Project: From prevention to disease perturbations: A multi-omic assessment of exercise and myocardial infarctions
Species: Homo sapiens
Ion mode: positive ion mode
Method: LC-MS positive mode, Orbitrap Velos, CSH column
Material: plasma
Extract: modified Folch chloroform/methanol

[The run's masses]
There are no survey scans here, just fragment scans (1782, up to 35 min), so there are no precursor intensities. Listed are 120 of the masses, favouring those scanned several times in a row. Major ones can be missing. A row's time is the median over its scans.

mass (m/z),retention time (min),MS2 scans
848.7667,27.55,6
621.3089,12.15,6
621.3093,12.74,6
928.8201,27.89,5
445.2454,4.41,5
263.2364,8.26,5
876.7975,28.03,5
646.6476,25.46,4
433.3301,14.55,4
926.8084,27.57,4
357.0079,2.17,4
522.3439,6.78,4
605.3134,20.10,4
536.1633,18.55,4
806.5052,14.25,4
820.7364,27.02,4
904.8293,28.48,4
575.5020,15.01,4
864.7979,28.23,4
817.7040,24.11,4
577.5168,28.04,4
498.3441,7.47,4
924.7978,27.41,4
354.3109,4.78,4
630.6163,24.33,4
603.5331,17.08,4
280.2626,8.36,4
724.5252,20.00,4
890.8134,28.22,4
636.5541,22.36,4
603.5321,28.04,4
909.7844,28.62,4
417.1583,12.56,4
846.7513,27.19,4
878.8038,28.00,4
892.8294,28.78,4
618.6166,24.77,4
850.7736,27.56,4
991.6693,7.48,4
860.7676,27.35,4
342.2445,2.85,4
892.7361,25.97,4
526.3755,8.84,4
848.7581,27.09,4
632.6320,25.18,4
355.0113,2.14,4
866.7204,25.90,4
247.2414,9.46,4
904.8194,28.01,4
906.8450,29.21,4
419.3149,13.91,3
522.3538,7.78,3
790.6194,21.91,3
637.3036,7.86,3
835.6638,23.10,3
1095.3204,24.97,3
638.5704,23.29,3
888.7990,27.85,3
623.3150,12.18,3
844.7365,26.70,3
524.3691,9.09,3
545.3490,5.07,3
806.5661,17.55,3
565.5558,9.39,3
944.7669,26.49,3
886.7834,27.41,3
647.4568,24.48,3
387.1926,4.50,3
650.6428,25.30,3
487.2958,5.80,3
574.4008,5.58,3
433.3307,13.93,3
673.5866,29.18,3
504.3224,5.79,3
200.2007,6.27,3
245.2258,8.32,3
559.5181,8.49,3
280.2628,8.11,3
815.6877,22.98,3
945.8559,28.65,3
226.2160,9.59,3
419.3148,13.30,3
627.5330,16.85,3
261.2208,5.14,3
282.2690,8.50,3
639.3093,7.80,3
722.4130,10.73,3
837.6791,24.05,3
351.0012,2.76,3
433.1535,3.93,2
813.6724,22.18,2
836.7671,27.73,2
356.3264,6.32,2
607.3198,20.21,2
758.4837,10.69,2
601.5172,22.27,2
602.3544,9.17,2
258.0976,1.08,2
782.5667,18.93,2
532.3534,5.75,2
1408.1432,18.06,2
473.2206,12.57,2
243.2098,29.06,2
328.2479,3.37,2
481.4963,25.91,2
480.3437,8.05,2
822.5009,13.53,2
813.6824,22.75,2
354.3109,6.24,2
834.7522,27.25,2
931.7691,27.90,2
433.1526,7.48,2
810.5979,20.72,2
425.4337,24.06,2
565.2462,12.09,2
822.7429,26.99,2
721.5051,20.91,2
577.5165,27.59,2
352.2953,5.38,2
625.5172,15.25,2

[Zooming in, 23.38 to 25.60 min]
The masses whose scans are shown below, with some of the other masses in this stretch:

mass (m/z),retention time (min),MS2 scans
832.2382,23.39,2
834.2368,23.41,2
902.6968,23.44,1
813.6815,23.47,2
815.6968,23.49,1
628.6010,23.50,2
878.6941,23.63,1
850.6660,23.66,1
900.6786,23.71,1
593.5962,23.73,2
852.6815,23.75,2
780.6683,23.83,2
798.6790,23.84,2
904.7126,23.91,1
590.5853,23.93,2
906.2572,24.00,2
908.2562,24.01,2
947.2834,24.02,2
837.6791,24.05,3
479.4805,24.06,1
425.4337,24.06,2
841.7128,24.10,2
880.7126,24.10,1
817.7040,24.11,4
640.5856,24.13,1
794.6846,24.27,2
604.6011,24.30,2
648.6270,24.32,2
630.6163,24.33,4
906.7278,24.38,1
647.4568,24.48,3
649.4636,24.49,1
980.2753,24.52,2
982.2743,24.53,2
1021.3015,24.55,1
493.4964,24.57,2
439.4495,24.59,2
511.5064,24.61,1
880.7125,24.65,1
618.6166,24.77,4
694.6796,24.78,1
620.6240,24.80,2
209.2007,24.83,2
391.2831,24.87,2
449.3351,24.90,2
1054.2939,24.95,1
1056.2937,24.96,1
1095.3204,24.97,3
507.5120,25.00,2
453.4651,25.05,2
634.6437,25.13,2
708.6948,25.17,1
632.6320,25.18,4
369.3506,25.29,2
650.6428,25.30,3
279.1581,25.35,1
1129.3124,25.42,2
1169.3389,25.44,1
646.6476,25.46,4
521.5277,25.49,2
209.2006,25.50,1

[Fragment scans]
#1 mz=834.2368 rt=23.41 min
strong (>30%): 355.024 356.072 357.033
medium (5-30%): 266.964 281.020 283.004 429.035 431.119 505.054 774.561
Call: Reads as siloxane background ion. A better scan would help confirm this.

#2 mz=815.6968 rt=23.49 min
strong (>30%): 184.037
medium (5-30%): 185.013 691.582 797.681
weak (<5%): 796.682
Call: Tentatively the lipid SM 42:1;O2 (C47H95N2O6P, [M+H]+). A better scan would help confirm this.
Fragment ions:
- 184.037 C4H11NO5P+

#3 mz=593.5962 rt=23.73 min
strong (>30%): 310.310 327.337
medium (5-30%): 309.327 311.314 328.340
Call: [M+H]+ of C38H76N2O2; probably CCCCCCCCCCCCCCCCCC(=O)NCCNC(=O)CCCCCCCCCCCCCCCCC or a near isomer.
Fragment ions:
- 309.327 C20H41N2+
- 310.310 C20H40NO+
- 327.337 C20H43N2O+

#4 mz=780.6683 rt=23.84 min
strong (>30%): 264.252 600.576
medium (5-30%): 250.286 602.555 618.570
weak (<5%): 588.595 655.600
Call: Composition C47H90NO7+; not identified further. A better scan would help confirm this.

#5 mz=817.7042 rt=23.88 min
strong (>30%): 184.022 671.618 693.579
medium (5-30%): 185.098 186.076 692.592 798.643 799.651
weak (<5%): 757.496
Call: Best ion formula, uncertain: C47H96N2O6P+. The selected precursor is its M+2 isotope peak.

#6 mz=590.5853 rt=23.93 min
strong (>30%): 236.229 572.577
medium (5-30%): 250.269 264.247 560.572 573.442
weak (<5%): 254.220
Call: Best ion formula, uncertain: C39H76NO2+.
Fragment ions:
- 572.577 C39H74NO+ (H2O lost)

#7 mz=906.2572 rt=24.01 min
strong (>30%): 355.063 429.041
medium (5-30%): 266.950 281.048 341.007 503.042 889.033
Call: Reads as siloxane background ion. A better scan would help confirm this.

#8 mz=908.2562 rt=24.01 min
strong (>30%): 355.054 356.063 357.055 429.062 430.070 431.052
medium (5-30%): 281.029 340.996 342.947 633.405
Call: Reads as siloxane background ion. A better scan would help confirm this.

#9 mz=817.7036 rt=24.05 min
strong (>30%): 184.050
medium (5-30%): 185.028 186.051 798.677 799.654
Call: Best ion formula, uncertain: C47H96N2O6P+. The selected precursor is its M+2 isotope peak.

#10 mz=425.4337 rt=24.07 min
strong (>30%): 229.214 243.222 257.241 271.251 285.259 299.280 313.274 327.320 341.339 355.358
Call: Best ion formula, uncertain: C28H57O2+. Some main peaks are unassigned, so the spectrum may be mixed.

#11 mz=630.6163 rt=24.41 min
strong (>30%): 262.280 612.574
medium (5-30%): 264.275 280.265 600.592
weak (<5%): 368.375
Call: Best ion formula, uncertain: C42H80NO2+. A better scan would help confirm this. Some main peaks are unassigned, so the spectrum may be mixed.

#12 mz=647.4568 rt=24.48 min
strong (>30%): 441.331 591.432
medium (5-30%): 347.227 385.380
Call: Composition C42H64O3P+; not identified further. A better scan would help confirm this.

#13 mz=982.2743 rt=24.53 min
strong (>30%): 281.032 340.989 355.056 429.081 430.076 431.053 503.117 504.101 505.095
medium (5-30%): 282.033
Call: Reads as siloxane background ion. A better scan would help confirm this.

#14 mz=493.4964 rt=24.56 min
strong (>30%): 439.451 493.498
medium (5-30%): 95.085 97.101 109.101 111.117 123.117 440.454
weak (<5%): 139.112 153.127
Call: Best ion formula, uncertain: C33H65O2+. A better scan would help confirm this.
Fragment ions:
- 95.085 C7H11+
- 97.101 C7H13+
- 109.101 C8H13+
- 111.117 C8H15+
- 123.117 C9H15+
- 139.112 C9H15O+
- 153.127 C10H17O+
- 439.451 C29H59O2+ (C4H6 lost)
- 493.498 precursor

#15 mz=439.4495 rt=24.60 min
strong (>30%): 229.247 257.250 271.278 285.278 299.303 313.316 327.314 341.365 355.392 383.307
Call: Best ion formula, uncertain: C29H59O2+. Some main peaks are unassigned, so the spectrum may be mixed.

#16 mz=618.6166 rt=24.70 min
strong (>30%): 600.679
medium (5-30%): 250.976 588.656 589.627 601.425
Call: Reads as inorganic or metal-containing ion.

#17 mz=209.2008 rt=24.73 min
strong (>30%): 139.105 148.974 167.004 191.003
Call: Composition C13H25N2+; not identified further. A better scan would help confirm this. Some main peaks are unassigned, so the spectrum may be mixed.

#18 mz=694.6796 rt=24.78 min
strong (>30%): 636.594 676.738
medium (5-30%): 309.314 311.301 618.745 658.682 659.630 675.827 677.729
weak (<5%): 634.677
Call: Reads as inorganic or metal-containing ion.

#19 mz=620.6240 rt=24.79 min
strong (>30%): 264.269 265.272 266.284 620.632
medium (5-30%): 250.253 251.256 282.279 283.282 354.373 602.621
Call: Best ion formula, uncertain: C41H80NO2+. The selected precursor is its M+2 isotope peak.

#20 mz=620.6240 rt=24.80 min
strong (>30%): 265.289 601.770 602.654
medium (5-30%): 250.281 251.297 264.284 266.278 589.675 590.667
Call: Best ion formula, uncertain: C41H80NO2+. The selected precursor is its M+2 isotope peak.

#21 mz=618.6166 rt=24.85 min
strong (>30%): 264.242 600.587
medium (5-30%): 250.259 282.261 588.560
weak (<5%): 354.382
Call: Composition C41H80NO2+; not identified further. A better scan would help confirm this. Some main peaks are unassigned, so the spectrum may be mixed.

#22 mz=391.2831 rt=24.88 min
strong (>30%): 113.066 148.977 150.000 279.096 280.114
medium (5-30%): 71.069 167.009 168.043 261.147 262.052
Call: Best ion formula, uncertain: C24H39O4+. A better scan would help confirm this. Some main peaks are unassigned, so the spectrum may be mixed.

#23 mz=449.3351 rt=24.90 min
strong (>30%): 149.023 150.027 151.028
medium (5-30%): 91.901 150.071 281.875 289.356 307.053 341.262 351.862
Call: Best ion formula, uncertain: C26H45N2O4+. A better scan would help confirm this.

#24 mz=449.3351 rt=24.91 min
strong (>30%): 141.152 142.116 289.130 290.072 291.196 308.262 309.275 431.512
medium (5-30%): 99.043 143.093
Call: Best ion formula, uncertain: C26H45N2O4+. A better scan would help confirm this.

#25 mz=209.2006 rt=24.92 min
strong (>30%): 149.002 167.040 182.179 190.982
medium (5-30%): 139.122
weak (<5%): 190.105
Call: Composition C13H25N2+; not identified further. A better scan would help confirm this. Some main peaks are unassigned, so the spectrum may be mixed.

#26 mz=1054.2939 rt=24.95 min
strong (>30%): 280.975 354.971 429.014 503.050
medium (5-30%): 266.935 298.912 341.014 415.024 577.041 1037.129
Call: Reads as siloxane background ion. A better scan would help confirm this.

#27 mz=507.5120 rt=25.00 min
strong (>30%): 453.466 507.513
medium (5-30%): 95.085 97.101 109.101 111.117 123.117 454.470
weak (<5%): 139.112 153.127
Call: Best ion formula, uncertain: C34H67O2+.
Fragment ions:
- 95.085 C7H11+
- 97.101 C7H13+
- 109.101 C8H13+
- 111.117 C8H15+
- 123.117 C9H15+
- 139.112 C9H15O+
- 153.127 C10H17O+
- 453.466 C30H61O2+ (C4H6 lost)
- 507.513 precursor

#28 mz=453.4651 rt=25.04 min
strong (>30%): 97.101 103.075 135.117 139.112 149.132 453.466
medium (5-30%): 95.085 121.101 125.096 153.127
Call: Best ion formula, uncertain: C30H61O2+.
Fragment ions:
- 95.085 C7H11+
- 97.101 C7H13+
- 103.075 C5H11O2+
- 121.101 C9H13+
- 125.096 C8H13O+
- 135.117 C10H15+
- 139.112 C9H15O+
- 149.132 C11H17+
- 153.127 C10H17O+
- 453.466 precursor

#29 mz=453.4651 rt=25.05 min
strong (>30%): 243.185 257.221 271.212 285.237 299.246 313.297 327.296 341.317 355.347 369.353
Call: Best ion formula, uncertain: C30H61O2+. Some main peaks are unassigned, so the spectrum may be mixed.

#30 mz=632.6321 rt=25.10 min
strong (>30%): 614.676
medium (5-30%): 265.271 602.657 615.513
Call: Composition C42H82NO2+; not identified further. A better scan would help confirm this. Some main peaks are unassigned, so the spectrum may be mixed.

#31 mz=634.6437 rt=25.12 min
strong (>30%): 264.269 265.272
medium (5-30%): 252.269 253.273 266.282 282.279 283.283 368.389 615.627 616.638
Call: Reads as inorganic or metal-containing ion. A better scan would help confirm this.

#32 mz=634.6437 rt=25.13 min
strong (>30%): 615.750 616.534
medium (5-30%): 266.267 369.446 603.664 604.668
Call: Reads as inorganic or metal-containing ion.

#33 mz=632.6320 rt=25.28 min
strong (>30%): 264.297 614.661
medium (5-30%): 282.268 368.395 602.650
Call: Composition C42H82NO2+; not identified further. A better scan would help confirm this. Some main peaks are unassigned, so the spectrum may be mixed.

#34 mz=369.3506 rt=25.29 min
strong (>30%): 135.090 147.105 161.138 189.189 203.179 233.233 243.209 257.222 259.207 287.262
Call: Best ion formula, uncertain: C27H45+. Some main peaks are unassigned, so the spectrum may be mixed.

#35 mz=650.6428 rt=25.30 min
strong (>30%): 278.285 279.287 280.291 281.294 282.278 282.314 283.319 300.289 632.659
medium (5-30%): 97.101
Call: Best ion formula, uncertain: C42H84NO3+.

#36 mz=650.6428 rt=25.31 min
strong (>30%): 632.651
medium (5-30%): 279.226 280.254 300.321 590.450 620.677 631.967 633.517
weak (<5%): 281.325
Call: Best ion formula, uncertain: C42H84NO3+. A better scan would help confirm this. Some main peaks are unassigned, so the spectrum may be mixed.

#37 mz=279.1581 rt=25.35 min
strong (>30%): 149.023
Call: C16H23O4+; most likely C16H22O4 as [M+H]+. No structure assigned. Likely class: Benzene and substituted derivatives. A better scan would help confirm this.
Structure candidates for C16H22O4 [M+H]+, most likely first:
- Dibutyl phthalate, CCCCOC(=O)c1ccccc1C(=O)OCCCC, p=0.25
- Diisobutyl phthalate, CC(C)COC(=O)c1ccccc1C(=O)OCC(C)C, p=0.07
- Octyl hydrogen phthalate, CCCCCCCCOC(=O)c1ccccc1C(=O)O, p=0.05
- none of these, p=0.63
Fragment ions:
- 149.023 C8H5O3+

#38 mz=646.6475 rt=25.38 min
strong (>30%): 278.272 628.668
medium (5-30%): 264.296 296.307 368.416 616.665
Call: Composition C43H84NO2+; not identified further. A better scan would help confirm this. Some main peaks are unassigned, so the spectrum may be mixed.

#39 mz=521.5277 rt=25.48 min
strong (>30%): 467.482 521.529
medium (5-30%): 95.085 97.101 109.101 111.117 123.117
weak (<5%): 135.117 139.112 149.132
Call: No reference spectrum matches. Tentative formulas, best first: C35H69O2+, score 0.87. If C35H69O2+: fragments: 467.482 C31H63O2+, 149.132 C11H17+, 139.112 C9H15O+, 135.117 C10H15+, 123.117 C9H15+, 111.117 C8H15+, 109.101 C8H13+, 97.101 C7H13+, 95.085 C7H11+.

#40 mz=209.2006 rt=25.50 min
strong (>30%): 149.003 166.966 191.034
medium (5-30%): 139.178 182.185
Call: Composition C13H25N2+; not identified further. A better scan would help confirm this. Some main peaks are unassigned, so the spectrum may be mixed.

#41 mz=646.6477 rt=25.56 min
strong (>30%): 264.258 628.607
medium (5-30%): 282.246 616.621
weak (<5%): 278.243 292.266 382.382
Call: Composition C43H84NO2+; not identified further. A better scan would help confirm this. Some main peaks are unassigned, so the spectrum may be mixed.

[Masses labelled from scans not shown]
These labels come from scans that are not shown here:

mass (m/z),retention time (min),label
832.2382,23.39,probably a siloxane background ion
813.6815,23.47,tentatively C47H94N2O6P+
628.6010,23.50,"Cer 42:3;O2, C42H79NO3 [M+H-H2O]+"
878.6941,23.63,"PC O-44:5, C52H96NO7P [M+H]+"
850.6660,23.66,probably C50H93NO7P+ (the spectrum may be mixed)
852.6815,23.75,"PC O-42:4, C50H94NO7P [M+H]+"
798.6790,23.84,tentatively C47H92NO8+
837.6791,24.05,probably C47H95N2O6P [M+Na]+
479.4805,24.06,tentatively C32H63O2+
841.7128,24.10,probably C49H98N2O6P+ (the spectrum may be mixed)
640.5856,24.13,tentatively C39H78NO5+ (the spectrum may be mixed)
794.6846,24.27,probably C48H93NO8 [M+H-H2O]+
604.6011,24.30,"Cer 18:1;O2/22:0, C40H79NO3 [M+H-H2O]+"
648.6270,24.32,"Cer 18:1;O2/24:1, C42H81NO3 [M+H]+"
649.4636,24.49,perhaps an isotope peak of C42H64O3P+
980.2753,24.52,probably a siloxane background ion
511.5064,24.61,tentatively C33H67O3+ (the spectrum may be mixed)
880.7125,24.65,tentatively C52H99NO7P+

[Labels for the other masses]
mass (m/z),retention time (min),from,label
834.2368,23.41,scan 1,probably a siloxane background ion
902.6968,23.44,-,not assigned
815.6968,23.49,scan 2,"tentatively SM 42:1;O2, C47H95N2O6P [M+H]+"
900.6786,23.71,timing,probably [M+Na]+ of the molecule that gives 878.6941 (PC O-44:5)
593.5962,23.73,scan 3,"likely CCCCCCCCCCCCCCCCCC(=O)NCCNC(=O)CCCCCCCCCCCCCCCCC or an isomer, C38H76N2O2 [M+H]+, usually a lab contaminant"
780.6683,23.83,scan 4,probably C47H90NO7+
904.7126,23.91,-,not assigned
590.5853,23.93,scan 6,tentatively C39H76NO2+
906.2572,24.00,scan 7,probably a siloxane background ion
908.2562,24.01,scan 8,probably a siloxane background ion
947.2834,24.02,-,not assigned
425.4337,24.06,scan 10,tentatively C28H57O2+ (the spectrum may be mixed)
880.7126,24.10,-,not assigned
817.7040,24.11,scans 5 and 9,perhaps an isotope peak of C47H96N2O6P+
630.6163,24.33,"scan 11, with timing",probably [M+H-H2O]+ of the molecule that gives 648.6270 (Cer 18:1;O2/24:1)
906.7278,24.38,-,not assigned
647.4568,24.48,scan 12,probably C42H64O3P+
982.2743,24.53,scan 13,probably a siloxane background ion
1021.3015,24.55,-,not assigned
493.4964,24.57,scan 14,tentatively C33H65O2+
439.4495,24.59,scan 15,tentatively C29H59O2+ (the spectrum may be mixed)
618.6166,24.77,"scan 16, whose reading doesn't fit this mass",not assigned
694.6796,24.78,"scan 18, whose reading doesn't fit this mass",not assigned
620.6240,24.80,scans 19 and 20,perhaps an isotope peak of C41H80NO2+
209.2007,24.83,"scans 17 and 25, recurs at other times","probably C13H25N2+ (the spectrum may be mixed) (perhaps background, or a peak's tail)"
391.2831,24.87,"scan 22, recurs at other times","tentatively C24H39O4+ (the spectrum may be mixed) (perhaps background, or a peak's tail)"
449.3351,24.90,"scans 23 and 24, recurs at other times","tentatively C26H45N2O4+ (perhaps background, or a peak's tail)"
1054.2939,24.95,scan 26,probably a siloxane background ion
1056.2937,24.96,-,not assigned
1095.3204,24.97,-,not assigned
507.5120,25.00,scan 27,tentatively C34H67O2+
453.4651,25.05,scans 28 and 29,tentatively C30H61O2+
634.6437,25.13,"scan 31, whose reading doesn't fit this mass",not assigned
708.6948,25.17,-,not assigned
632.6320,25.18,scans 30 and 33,probably C42H82NO2+ (the spectrum may be mixed)
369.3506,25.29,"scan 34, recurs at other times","tentatively C27H45+ (the spectrum may be mixed) (perhaps background, or a peak's tail)"
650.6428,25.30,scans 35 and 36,tentatively C42H84NO3+
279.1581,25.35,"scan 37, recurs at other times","probably C16H22O4 [M+H]+ (perhaps background, or a peak's tail)"
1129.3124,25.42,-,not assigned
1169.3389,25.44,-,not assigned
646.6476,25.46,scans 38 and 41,probably C43H84NO2+ (the spectrum may be mixed)
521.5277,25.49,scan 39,not assigned
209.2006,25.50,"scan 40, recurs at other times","probably C13H25N2+ (the spectrum may be mixed) (perhaps background, or a peak's tail)"

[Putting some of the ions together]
- At 23.63 min, 2 masses probably come from one molecule, PC O-44:5 (C52H96NO7P): 878.6941 [M+H]+ and 900.6786 [M+Na]+.
- At 24.32 min, 2 masses probably come from one molecule, Cer 18:1;O2/24:1 (C42H81NO3): 648.6270 [M+H]+ and 630.6163 [M+H-H2O]+.